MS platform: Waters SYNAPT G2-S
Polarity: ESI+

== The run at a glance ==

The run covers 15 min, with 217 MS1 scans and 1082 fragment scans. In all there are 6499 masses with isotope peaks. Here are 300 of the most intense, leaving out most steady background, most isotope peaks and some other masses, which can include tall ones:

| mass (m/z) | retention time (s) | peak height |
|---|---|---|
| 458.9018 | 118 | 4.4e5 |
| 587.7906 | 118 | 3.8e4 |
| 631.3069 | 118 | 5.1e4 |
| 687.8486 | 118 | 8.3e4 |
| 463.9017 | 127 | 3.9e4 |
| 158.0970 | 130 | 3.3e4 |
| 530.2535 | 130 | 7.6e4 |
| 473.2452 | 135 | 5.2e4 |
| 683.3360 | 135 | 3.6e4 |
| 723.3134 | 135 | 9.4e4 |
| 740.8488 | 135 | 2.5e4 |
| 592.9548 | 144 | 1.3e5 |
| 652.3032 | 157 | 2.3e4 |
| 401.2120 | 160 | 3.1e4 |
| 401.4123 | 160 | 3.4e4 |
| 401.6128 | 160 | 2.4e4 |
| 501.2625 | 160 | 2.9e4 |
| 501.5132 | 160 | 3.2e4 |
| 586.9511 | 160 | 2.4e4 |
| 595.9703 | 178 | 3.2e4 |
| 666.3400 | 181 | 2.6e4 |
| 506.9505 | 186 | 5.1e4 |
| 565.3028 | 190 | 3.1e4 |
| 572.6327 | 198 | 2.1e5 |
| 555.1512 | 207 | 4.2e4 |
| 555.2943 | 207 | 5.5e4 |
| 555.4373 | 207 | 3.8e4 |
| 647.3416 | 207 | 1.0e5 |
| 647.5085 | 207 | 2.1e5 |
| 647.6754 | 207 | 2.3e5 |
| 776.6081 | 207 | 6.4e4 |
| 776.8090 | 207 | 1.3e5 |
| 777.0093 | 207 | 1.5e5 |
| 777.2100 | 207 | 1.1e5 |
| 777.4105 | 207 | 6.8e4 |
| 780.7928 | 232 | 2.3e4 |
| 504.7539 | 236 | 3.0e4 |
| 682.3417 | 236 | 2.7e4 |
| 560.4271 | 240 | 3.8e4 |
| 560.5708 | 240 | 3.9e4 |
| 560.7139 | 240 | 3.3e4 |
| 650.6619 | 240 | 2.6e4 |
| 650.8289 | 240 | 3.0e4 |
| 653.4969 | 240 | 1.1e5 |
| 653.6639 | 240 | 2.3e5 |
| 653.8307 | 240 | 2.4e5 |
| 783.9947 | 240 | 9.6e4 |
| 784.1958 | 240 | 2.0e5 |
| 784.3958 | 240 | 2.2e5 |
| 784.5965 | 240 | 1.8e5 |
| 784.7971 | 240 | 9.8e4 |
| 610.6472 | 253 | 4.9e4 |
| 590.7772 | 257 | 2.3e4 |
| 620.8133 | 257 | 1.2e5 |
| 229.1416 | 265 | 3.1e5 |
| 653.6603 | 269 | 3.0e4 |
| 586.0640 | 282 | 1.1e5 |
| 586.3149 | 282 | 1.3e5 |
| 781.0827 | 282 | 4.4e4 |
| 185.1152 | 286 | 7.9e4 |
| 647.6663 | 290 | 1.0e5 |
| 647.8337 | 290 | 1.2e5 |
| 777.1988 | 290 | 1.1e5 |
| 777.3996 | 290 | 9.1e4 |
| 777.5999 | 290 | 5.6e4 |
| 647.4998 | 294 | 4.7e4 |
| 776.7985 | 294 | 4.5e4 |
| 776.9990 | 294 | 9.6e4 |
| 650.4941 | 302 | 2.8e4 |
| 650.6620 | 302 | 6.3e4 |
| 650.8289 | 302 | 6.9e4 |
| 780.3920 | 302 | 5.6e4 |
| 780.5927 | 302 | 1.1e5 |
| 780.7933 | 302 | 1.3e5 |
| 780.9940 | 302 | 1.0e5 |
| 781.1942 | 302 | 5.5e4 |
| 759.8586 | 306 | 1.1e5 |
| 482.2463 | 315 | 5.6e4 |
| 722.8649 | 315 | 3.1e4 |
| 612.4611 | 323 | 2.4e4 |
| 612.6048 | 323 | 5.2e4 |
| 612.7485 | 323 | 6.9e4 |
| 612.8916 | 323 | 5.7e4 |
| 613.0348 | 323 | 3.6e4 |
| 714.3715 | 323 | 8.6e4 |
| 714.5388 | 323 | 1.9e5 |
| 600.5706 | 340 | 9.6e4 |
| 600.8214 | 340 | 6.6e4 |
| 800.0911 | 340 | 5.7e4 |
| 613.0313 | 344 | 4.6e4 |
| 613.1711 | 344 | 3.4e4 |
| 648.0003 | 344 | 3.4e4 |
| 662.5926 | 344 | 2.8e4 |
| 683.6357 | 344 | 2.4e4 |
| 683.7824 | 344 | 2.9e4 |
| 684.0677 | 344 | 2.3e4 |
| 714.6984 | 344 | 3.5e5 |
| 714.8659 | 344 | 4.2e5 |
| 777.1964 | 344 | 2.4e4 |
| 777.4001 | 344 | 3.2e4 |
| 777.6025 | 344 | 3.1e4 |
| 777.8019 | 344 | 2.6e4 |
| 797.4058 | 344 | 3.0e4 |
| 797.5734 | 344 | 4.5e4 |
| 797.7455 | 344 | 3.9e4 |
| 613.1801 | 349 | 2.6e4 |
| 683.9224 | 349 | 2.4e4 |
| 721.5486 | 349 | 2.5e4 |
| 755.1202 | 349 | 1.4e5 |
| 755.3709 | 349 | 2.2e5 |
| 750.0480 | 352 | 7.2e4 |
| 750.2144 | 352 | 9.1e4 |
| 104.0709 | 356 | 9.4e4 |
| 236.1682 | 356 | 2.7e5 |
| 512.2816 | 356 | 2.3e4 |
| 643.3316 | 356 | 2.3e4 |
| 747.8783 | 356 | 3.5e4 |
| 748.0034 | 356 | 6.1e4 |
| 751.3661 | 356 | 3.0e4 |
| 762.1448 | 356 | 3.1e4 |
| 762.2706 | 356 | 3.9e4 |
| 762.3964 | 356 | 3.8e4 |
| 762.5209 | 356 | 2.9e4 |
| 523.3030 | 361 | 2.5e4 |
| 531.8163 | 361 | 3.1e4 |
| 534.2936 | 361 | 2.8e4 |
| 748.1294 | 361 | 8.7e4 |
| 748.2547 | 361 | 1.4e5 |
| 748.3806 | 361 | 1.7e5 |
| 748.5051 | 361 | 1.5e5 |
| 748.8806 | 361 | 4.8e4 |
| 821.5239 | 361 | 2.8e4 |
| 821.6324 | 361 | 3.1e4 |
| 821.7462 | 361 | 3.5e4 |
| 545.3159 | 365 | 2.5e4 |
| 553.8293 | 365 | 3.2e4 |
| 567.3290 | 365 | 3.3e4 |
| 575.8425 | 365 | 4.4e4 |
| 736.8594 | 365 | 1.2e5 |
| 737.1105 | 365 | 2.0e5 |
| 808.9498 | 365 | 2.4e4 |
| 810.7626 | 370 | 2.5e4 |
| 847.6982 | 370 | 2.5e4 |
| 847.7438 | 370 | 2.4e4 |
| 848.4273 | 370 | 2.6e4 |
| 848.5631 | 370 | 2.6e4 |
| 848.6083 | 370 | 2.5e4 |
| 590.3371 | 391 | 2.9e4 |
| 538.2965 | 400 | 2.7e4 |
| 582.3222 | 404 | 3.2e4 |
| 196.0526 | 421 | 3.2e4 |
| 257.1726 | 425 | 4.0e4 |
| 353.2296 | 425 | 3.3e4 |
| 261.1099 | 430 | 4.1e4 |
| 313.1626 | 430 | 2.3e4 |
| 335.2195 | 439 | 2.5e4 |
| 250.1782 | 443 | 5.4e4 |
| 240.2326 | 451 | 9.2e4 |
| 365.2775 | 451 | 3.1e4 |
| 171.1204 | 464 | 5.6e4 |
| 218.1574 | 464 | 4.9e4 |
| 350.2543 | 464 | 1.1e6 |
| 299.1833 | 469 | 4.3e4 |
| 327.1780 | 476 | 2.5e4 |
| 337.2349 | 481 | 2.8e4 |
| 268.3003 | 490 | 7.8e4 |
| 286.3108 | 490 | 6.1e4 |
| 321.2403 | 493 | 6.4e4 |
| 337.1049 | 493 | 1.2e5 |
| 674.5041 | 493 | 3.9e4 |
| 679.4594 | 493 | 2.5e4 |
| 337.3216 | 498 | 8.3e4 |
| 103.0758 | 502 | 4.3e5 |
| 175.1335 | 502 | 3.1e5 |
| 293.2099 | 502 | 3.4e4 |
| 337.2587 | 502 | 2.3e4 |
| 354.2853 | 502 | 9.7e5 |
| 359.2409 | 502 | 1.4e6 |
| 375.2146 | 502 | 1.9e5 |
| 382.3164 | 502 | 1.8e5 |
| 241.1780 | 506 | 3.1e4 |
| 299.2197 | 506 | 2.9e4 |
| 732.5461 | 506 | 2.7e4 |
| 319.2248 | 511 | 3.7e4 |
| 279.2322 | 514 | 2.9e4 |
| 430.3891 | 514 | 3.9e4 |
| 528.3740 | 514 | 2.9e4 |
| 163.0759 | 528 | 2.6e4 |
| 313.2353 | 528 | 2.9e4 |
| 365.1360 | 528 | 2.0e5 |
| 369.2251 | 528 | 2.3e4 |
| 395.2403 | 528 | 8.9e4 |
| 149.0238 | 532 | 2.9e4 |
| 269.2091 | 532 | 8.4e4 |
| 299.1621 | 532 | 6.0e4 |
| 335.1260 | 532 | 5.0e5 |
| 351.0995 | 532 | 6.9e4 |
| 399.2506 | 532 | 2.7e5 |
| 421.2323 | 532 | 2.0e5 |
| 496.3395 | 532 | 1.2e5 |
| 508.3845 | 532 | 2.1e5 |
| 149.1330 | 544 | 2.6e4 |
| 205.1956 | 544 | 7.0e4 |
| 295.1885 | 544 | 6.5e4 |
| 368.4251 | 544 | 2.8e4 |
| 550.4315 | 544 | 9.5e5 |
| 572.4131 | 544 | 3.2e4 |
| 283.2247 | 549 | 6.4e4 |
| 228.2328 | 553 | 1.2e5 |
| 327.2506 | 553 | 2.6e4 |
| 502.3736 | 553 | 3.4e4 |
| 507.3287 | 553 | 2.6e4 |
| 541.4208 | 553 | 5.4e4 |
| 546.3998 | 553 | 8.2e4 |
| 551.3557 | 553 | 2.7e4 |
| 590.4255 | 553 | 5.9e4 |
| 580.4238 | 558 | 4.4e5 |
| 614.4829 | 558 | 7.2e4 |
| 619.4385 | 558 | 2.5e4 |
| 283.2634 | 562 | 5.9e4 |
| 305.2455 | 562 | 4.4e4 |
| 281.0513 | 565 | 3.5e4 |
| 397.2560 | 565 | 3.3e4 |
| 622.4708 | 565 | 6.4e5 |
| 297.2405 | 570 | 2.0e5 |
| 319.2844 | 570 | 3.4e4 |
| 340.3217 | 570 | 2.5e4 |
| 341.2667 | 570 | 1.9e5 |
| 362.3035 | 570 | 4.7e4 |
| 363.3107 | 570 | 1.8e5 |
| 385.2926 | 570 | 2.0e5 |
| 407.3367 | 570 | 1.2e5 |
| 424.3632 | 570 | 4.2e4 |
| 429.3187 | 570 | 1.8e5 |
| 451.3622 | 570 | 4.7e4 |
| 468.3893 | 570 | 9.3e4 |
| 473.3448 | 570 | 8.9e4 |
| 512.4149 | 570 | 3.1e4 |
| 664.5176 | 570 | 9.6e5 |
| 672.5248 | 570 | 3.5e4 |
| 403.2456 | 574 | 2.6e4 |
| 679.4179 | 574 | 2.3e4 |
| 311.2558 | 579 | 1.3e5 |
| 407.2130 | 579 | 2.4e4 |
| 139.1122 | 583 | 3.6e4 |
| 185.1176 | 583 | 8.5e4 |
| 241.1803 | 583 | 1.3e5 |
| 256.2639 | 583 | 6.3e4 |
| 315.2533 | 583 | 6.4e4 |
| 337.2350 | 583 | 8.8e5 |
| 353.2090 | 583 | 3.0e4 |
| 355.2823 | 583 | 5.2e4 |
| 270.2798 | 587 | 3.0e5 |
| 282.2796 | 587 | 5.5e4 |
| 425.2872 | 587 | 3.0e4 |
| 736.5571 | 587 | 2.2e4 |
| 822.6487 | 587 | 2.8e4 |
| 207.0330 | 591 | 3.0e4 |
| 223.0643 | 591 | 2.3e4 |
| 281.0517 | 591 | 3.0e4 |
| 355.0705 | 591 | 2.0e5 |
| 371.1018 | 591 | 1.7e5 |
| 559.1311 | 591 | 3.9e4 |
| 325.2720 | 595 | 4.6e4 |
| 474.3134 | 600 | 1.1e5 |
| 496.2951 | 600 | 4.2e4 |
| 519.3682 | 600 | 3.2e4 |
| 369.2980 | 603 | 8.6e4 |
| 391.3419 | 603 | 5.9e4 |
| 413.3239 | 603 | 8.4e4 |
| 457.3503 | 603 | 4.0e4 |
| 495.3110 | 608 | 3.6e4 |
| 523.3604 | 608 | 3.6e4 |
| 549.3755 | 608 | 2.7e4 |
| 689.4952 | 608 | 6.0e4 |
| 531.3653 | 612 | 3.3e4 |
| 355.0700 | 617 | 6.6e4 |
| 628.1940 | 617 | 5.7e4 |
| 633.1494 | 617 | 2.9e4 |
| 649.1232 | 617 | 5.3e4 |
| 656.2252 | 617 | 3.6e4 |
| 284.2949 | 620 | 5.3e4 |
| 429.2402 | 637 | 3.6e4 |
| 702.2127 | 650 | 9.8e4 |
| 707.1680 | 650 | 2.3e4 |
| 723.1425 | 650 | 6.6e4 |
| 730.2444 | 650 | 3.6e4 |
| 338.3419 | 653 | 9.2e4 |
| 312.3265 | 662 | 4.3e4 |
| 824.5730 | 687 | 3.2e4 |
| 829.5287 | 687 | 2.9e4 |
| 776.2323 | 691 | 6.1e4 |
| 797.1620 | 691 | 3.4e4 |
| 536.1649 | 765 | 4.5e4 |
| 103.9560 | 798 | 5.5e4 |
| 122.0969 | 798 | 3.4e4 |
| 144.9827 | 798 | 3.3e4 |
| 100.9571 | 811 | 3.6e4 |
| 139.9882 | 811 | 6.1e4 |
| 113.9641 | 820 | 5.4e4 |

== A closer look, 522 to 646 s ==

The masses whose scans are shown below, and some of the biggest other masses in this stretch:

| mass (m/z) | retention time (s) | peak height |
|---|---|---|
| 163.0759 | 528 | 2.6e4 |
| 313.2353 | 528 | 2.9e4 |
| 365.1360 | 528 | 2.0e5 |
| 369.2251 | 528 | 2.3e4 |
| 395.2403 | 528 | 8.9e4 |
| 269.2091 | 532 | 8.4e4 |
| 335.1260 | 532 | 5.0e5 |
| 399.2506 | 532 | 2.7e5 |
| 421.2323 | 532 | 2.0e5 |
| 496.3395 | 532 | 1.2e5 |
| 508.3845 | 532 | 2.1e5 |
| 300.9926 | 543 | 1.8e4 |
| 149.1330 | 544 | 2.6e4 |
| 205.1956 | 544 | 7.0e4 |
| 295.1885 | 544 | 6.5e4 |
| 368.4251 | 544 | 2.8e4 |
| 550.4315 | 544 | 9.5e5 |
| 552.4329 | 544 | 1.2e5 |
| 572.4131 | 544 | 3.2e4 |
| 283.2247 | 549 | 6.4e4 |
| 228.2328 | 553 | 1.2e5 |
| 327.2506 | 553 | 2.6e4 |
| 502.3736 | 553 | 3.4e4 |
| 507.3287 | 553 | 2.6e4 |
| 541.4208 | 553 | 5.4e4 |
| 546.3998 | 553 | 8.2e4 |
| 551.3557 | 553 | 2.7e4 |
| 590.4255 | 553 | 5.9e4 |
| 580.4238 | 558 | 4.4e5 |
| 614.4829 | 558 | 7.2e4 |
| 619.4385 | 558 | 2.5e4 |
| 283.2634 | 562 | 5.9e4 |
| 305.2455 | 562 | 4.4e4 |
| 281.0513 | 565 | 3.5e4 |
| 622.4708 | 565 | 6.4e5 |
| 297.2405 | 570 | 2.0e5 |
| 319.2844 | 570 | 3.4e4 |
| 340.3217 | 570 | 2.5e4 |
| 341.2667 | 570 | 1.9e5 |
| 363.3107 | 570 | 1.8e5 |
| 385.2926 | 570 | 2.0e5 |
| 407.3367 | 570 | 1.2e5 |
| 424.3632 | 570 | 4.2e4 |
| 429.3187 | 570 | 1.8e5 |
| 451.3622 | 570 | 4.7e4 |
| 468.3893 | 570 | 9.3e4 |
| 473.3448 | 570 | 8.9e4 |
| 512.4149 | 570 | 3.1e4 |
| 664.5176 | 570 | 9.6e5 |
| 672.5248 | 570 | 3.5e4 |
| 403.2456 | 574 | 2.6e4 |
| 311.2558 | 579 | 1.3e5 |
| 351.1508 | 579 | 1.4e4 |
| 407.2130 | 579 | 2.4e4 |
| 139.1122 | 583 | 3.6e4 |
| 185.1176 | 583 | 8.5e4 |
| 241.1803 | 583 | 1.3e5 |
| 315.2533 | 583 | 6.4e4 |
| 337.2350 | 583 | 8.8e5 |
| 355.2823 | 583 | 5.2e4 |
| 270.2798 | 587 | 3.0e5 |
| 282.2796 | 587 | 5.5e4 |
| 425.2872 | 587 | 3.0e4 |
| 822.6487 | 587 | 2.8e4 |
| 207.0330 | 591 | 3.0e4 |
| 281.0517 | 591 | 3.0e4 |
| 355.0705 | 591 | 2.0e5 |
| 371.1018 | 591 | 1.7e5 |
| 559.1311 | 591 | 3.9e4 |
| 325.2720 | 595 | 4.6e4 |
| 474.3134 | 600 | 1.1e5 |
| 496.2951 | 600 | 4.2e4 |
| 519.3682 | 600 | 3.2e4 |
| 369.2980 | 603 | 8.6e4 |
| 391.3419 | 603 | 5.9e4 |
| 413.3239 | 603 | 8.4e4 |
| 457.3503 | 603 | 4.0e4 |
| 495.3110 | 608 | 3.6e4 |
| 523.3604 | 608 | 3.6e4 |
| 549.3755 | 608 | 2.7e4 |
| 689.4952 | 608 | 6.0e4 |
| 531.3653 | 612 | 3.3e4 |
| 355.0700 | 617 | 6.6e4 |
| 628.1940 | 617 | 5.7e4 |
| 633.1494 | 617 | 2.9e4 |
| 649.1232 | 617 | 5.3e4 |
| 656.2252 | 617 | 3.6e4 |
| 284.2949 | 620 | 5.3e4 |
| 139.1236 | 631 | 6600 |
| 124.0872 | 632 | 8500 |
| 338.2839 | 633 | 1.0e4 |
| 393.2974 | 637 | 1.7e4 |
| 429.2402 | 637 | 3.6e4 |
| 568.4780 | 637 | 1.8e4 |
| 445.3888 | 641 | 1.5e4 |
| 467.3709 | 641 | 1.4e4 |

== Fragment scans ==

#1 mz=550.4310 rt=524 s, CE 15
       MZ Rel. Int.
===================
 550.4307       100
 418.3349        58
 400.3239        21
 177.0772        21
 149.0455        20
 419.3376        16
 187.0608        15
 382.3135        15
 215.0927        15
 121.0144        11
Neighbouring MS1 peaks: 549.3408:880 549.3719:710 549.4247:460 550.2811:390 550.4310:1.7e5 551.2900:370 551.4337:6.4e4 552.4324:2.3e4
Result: Formula candidates: C30H64NO3S2+, score 0.53. If right, neutral C30H63NO3S2, [M+H]+. Assuming C30H64NO3S2+: assigned ions: 418.3349 C23H48NO3S+, 400.3239 C23H46NO2S+, 215.0927 C11H19S2+, 187.0608 C9H15S2+, 177.0772 C8H17S2+, 149.0455 C6H13S2+, 121.0144 C4H9S2+.

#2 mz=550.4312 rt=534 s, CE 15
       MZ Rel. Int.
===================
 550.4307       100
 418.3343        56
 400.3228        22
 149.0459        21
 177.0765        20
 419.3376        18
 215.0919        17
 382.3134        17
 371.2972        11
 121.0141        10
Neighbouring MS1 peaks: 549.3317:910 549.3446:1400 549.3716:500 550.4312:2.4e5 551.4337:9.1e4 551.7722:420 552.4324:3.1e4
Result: Formula candidates: C30H64NO3S2+, score 0.15.

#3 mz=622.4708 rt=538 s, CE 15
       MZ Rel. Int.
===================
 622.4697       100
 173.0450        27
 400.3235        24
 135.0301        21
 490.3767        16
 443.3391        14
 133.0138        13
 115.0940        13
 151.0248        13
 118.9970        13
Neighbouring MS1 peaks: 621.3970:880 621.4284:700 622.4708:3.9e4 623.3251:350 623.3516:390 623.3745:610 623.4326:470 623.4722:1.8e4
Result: No confident match or formula.

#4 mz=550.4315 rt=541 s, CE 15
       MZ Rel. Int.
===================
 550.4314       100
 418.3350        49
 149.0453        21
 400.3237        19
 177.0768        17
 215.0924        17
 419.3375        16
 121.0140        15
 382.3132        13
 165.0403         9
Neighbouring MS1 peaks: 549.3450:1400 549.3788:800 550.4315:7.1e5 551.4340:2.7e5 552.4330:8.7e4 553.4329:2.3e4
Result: Formula candidates: C30H64NO3S2+, score 0.12.

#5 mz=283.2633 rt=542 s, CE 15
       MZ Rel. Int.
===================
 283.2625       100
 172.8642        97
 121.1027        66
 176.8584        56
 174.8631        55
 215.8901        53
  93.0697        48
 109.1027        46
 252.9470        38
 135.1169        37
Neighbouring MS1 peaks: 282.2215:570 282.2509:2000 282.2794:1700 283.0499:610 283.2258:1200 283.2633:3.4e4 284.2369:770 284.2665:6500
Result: Unassigned.

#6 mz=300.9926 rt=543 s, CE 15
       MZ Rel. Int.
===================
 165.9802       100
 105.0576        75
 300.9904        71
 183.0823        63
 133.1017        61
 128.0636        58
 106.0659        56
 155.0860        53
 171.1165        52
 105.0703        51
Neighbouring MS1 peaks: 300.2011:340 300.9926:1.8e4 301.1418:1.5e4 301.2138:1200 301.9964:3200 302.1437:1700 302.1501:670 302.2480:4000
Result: The ion is C14H9N2S3+. A better scan would help confirm this. Some main peaks are unassigned, so the spectrum may be mixed. The spectrum may be mixed.

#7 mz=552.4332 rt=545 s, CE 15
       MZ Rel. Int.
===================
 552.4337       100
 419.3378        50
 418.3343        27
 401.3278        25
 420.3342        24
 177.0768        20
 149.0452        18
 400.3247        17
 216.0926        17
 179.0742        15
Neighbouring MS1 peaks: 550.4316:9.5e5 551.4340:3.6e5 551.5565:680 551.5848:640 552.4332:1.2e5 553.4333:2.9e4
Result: Unassigned.

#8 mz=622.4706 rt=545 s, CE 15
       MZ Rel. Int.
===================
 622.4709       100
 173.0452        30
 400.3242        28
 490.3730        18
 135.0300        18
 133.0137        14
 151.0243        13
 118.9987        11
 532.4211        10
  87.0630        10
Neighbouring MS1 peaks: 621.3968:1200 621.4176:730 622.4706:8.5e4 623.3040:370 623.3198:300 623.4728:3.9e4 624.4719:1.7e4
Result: Unassigned.

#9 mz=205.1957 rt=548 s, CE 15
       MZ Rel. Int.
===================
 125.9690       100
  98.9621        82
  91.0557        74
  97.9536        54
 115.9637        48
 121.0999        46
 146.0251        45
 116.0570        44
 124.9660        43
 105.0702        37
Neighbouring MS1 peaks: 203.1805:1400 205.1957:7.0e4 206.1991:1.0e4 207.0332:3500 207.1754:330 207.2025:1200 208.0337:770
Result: No annotation.

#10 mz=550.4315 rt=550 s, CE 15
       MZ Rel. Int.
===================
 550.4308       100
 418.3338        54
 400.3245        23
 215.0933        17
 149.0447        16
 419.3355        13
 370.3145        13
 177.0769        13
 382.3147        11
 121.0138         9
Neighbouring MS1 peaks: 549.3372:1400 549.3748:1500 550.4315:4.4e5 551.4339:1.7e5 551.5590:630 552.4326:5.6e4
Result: Not annotated.

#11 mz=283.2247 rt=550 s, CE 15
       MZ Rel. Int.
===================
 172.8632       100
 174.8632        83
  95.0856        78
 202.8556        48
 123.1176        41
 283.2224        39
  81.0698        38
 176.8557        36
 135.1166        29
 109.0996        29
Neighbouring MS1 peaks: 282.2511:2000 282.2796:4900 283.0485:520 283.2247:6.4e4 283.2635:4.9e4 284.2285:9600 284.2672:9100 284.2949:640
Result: No annotation.

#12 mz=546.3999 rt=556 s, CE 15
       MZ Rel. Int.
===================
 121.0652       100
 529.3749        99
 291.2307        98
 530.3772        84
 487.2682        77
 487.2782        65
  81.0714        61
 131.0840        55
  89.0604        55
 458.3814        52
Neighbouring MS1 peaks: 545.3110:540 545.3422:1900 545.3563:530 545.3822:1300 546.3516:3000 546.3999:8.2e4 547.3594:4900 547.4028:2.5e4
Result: Ion formula probably C29H56NO8+.

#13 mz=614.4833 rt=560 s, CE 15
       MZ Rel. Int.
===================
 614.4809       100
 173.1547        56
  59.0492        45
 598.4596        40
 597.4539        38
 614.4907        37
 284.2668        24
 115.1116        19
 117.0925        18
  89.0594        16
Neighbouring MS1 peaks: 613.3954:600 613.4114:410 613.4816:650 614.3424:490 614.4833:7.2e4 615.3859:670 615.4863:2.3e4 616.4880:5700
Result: Not annotated.

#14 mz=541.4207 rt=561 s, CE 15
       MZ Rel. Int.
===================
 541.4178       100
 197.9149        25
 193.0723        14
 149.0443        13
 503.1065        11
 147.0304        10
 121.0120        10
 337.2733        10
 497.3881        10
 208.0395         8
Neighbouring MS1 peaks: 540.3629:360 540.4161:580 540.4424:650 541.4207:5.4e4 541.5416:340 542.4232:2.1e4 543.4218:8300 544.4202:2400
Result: Not annotated.

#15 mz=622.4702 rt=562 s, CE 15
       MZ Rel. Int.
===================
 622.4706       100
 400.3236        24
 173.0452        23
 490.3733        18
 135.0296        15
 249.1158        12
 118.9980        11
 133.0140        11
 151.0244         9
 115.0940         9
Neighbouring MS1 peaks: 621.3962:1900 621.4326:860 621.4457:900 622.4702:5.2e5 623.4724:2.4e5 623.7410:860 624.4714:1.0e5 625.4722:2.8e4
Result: Formula candidates: C33H68NO7S+, score 0.15.

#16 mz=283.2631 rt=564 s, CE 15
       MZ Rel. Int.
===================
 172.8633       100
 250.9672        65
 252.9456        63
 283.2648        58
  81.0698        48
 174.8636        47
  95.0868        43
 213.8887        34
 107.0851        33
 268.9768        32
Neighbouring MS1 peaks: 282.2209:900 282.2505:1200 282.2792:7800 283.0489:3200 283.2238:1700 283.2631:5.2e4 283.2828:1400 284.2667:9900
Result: Ion formula probably C18H35O2+. Some main peaks are unassigned, so the spectrum may be mixed.

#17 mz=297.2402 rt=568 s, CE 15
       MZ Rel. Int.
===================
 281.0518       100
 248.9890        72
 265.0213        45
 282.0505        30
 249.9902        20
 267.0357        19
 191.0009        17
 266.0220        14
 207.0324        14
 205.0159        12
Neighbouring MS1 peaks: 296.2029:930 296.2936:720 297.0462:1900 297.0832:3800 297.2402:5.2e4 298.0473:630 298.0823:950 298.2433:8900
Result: Reads as siloxane background ion.

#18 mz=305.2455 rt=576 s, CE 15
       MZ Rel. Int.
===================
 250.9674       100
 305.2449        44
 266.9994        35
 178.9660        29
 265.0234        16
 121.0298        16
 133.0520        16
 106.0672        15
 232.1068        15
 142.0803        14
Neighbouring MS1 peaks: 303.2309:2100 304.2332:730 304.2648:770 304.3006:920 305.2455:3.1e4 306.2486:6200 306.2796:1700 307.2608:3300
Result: Unassigned.

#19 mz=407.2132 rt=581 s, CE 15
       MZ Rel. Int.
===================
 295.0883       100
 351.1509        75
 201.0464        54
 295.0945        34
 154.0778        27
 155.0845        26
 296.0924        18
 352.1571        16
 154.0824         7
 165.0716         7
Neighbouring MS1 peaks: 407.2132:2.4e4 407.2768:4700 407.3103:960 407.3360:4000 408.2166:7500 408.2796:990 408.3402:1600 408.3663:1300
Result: Ion C26H32O2P+, likely [M+H]+ of C26H31O2P; structure open. Class: Benzene and substituted derivatives.
Peak assignments:
  351.1509 = C22H24O2P+
  295.0883 = C18H16O2P+

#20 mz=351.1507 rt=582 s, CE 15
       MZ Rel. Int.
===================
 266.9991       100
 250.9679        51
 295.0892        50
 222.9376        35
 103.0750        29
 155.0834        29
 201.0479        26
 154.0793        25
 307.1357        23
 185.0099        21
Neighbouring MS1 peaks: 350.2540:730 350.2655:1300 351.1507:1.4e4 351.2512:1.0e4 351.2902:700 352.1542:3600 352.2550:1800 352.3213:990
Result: Neutral losses: C4H8 to 295.0892. The spectrum may be mixed.

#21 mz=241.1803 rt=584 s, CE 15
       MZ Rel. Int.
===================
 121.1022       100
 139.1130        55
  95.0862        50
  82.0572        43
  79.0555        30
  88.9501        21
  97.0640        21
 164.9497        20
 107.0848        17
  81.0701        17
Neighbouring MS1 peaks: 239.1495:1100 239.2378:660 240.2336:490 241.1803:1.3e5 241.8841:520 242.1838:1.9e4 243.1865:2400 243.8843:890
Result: Ion formula probably C14H25O3+. The call may need more than this one scan.
Peak assignments:
  139.1130 = C9H15O+
  121.1022 = C9H13+
  107.0848 = C8H11+
  97.0640 = C6H9O+
  95.0862 = C7H11+
  81.0701 = C6H9+
  79.0555 = C6H7+

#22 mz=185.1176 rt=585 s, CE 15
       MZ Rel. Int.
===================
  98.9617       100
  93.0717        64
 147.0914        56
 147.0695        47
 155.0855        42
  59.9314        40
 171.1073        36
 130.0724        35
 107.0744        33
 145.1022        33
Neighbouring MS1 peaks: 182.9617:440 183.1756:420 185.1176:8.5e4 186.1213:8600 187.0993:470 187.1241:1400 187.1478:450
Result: No confident match or formula.

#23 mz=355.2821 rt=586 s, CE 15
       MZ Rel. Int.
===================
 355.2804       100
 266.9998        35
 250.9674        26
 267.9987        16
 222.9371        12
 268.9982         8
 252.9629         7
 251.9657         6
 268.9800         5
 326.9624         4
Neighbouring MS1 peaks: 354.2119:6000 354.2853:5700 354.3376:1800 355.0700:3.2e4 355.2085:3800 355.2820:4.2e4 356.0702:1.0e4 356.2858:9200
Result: No annotation. The spectrum may be mixed.

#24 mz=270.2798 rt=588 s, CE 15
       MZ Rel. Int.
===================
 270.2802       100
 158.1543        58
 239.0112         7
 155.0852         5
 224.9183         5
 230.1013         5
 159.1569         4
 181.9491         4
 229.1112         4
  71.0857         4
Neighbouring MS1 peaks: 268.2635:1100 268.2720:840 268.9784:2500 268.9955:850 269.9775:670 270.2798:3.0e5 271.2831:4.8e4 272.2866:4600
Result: Formula candidates: C17H36NO+, score 0.23.

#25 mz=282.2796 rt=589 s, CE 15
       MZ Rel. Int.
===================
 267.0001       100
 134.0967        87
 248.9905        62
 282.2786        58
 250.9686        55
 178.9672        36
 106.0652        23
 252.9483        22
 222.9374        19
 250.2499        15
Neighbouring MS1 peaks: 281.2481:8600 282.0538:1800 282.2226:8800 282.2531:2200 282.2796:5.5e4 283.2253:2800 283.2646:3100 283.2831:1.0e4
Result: Ion formula probably C18H36NO+. A better scan would help confirm this.

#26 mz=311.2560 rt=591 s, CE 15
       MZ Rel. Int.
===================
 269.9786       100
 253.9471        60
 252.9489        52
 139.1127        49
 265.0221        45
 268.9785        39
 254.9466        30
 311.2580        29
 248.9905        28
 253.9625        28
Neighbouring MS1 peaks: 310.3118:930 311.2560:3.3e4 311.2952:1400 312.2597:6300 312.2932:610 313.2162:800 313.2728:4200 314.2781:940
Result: No annotation.

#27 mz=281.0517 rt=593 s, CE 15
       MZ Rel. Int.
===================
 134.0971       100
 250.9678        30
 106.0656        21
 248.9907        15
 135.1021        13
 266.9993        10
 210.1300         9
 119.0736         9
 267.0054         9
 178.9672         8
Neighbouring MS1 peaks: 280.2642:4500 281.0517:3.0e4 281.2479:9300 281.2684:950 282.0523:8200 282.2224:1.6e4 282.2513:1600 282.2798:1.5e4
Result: Unassigned.

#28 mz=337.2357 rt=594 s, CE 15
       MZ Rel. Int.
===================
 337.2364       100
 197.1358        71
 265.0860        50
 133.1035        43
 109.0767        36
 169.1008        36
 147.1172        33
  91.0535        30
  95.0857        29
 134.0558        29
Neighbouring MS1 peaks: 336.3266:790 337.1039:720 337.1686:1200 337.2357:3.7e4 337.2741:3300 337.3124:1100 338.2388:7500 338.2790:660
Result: Ion formula probably C20H33O4+. Some main peaks are unassigned, so the spectrum may be mixed.

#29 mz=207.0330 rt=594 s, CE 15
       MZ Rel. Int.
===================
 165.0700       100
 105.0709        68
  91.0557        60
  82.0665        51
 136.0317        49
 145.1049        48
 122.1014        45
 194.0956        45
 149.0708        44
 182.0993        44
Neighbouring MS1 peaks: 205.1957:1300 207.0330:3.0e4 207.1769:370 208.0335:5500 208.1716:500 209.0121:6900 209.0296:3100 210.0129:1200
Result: Unassigned.

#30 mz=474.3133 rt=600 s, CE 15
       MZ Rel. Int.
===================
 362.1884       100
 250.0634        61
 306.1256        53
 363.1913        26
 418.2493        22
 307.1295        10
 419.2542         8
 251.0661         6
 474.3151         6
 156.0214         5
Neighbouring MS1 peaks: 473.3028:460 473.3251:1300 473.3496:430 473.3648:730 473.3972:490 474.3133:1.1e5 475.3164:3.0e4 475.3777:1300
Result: Ion formula probably C28H45NO3P+. Class: Benzene and substituted derivatives.
Structure candidates for C28H44NO3P [M+H]+, most likely first:
  CC(C)(C)c1ccc(OP(N)(=O)Oc2ccc(C(C)(C)C)cc2C(C)(C)C)c(C(C)(C)C)c1 (in silico), p=18%
  none of these, p=82%
Peak assignments:
  474.3151 = C28H45NO3P+ (precursor)
  418.2493 = C24H37NO3P+
  362.1884 = C20H29NO3P+
  306.1256 = C16H21NO3P+
  250.0634 = C12H13NO3P+

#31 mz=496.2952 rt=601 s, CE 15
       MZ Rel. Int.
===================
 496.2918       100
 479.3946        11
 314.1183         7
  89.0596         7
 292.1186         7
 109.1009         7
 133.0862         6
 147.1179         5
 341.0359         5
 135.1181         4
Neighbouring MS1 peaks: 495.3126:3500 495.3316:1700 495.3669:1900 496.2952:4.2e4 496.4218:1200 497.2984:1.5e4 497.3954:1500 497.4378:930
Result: Ion formula probably C28H44NNaO3P+. This ion alone may not settle the call.

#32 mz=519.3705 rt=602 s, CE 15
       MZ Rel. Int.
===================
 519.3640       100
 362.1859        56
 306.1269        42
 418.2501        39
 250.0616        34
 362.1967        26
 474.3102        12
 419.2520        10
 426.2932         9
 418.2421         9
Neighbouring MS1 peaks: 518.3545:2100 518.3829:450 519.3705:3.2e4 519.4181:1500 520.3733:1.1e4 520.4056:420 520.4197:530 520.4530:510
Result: No confident match or formula.

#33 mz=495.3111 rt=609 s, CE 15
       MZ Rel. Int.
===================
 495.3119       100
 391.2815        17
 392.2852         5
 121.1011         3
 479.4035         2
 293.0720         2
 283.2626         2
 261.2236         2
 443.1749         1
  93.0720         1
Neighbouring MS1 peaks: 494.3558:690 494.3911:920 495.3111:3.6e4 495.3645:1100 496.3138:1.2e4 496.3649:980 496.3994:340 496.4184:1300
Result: Unassigned.

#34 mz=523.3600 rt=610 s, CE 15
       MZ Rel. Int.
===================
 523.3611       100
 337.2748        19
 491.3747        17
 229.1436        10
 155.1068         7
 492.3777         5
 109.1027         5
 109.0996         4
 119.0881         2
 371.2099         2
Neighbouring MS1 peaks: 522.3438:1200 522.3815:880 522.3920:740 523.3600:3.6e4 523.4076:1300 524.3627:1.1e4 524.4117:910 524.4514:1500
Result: Not annotated.

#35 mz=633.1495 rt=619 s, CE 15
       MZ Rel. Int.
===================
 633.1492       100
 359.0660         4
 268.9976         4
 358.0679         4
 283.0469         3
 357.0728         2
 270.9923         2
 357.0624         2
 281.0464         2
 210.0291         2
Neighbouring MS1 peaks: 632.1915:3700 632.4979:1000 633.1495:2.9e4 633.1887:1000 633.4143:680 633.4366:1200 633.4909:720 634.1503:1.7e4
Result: Unassigned.

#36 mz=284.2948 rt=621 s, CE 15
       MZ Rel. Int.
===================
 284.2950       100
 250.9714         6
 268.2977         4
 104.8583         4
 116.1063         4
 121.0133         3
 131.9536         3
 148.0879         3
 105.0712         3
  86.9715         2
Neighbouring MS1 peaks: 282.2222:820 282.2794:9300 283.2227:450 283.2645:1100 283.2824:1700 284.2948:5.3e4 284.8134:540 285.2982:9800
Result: Ion formula probably C18H38NO+.

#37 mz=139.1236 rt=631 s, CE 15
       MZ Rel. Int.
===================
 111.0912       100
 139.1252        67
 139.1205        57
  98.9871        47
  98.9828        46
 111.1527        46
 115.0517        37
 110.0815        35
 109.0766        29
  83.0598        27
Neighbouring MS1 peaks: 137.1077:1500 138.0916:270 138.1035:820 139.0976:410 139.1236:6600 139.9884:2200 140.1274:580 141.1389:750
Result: Ion formula probably C8H15N2+. A better scan would help confirm this.

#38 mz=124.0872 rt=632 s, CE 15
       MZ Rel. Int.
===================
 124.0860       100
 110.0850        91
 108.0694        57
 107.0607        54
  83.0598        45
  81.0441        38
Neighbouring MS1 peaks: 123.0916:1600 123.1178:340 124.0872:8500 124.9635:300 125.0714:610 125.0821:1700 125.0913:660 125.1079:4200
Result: The ion is C6H10N3+.
Peak assignments:
  124.0860 = C6H10N3+ (precursor)
  108.0694 = C6H8N2+•
  107.0607 = C6H7N2+
  83.0598 = C4H7N2+
  81.0441 = C4H5N2+

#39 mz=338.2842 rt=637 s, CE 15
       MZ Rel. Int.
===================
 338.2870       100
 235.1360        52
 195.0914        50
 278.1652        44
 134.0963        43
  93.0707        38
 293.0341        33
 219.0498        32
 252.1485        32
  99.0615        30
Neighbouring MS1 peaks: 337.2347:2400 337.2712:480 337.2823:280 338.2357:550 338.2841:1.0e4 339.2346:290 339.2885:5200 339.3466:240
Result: No annotation.

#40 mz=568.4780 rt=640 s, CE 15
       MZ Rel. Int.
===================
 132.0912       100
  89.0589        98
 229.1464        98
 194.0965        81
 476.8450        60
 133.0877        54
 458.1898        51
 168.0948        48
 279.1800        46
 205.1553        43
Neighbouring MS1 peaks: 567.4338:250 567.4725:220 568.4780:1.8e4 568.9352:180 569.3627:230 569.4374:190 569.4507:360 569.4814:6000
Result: No confident match or formula.

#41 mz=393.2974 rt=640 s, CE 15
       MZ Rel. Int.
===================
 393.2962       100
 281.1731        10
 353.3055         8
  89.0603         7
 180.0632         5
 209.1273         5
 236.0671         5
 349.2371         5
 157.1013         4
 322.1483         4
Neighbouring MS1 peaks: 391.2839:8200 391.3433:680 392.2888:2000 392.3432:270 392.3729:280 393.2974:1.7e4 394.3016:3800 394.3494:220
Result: Not annotated.

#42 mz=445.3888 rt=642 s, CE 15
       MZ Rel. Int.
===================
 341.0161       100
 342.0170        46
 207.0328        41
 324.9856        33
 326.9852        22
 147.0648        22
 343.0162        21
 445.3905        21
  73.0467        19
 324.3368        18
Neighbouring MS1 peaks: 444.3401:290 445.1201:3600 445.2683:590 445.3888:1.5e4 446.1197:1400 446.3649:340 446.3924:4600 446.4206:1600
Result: Unknown.

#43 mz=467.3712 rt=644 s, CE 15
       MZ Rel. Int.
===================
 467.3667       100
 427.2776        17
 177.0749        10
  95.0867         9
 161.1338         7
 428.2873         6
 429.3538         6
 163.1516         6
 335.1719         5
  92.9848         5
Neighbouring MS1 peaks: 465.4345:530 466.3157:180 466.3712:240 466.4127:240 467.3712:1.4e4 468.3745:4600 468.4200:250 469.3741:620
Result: Unassigned.

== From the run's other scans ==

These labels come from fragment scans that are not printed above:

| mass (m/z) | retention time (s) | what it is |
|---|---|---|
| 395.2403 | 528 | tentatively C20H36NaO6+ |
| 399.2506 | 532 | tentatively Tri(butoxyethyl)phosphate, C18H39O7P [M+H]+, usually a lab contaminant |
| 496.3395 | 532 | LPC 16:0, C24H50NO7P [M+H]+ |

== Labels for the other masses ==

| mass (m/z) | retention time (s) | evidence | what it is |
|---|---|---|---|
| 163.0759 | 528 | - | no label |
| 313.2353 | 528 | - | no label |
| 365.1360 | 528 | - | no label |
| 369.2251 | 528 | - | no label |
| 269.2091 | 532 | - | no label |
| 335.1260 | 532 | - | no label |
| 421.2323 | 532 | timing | probably [M+Na]+ of the molecule that gives 399.2506 (tentatively Tri(butoxyethyl)phosphate), usually a lab contaminant |
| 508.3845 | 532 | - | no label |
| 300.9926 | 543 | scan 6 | probably C14H9N2S3+ (the spectrum may be mixed) |
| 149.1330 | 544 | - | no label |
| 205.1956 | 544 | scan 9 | no label |
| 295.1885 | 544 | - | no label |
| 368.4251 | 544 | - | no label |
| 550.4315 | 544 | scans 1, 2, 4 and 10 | no label |
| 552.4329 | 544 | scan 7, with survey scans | probably an isotope peak of 550.4315 |
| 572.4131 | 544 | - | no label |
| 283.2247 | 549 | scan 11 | no label |
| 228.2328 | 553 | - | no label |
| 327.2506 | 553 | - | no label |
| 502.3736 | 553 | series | likely an ethoxylated polymer, one of a series with steps of C2H4O |
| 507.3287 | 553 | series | likely an ethoxylated polymer, one of a series with steps of C2H4O |
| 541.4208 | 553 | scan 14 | no label |
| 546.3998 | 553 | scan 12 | tentatively C29H56NO8+, in a PEG-type series, so probably a contaminant |
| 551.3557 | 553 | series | likely an ethoxylated polymer, one of a series with steps of C2H4O |
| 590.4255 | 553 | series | likely an ethoxylated polymer, one of a series with steps of C2H4O |
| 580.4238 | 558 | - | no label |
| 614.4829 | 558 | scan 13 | no label |
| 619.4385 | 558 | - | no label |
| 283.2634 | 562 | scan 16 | tentatively C18H35O2+ (the spectrum may be mixed) |
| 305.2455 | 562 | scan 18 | no label |
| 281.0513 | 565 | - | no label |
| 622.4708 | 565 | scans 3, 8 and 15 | no label |
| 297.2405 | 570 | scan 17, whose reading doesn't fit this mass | likely an ethoxylated polymer, one of a series with steps of C2H4O |
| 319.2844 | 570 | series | likely an ethoxylated polymer, one of a series with steps of C2H4O |
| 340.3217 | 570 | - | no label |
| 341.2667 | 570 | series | likely an ethoxylated polymer, one of a series with steps of C2H4O |
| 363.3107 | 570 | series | likely an ethoxylated polymer, one of a series with steps of C2H4O |
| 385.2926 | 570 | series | likely an ethoxylated polymer, one of a series with steps of C2H4O |
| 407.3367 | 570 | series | likely an ethoxylated polymer, one of a series with steps of C2H4O |
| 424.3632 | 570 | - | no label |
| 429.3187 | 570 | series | likely an ethoxylated polymer, one of a series with steps of C2H4O |
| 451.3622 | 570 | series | likely an ethoxylated polymer, one of a series with steps of C2H4O |
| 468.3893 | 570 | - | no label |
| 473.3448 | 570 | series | likely an ethoxylated polymer, one of a series with steps of C2H4O |
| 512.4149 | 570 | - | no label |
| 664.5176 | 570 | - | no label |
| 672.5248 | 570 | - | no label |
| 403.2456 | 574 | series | likely an ethoxylated polymer, one of a series with steps of C2H4O |
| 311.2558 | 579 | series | likely an ethoxylated polymer, one of a series with steps of C2H4O |
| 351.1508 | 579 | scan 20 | no label |
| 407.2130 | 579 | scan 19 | probably C26H31O2P [M+H]+ |
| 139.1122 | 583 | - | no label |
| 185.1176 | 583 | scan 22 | no label |
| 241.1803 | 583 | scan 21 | tentatively C14H25O3+ |
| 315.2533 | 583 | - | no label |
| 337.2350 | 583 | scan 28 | tentatively C20H33O4+ (the spectrum may be mixed) |
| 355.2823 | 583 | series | likely an ethoxylated polymer, one of a series with steps of C2H4O |
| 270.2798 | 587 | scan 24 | no label |
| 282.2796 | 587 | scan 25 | tentatively C18H36NO+ |
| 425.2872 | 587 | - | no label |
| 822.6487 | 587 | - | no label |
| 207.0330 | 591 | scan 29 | no label |
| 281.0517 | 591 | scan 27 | no label |
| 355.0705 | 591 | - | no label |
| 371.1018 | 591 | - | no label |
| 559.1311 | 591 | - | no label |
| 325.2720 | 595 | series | likely an ethoxylated polymer, one of a series with steps of C2H4O |
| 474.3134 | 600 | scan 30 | tentatively C28H45NO3P+ |
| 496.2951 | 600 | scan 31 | tentatively C28H44NNaO3P+ |
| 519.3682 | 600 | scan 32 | no label |
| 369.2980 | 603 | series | likely an ethoxylated polymer, one of a series with steps of C2H4O |
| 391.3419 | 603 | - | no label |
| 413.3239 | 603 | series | likely an ethoxylated polymer, one of a series with steps of C2H4O |
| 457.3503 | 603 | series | likely an ethoxylated polymer, one of a series with steps of C2H4O |
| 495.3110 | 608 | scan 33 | no label |
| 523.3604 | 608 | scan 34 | no label |
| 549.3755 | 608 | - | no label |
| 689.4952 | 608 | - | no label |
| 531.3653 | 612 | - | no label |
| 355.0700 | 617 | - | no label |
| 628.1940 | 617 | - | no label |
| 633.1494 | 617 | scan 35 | no label |
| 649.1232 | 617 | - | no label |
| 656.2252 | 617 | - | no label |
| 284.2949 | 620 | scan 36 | tentatively C18H38NO+ |
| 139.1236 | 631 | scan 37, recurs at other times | tentatively C8H15N2+ (perhaps background, or a peak's tail) |
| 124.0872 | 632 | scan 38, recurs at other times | C6H10N3+ (perhaps background, or a peak's tail) |
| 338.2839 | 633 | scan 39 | no label |
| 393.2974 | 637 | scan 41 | no label |
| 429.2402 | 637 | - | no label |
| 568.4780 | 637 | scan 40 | no label |
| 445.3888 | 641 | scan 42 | no label |
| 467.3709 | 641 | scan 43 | no label |

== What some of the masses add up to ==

- At 532 s, 2 masses probably come from one molecule, tentatively Tri(butoxyethyl)phosphate (C18H39O7P), usually a lab contaminant: 399.2506 [M+H]+ and 421.2323 [M+Na]+.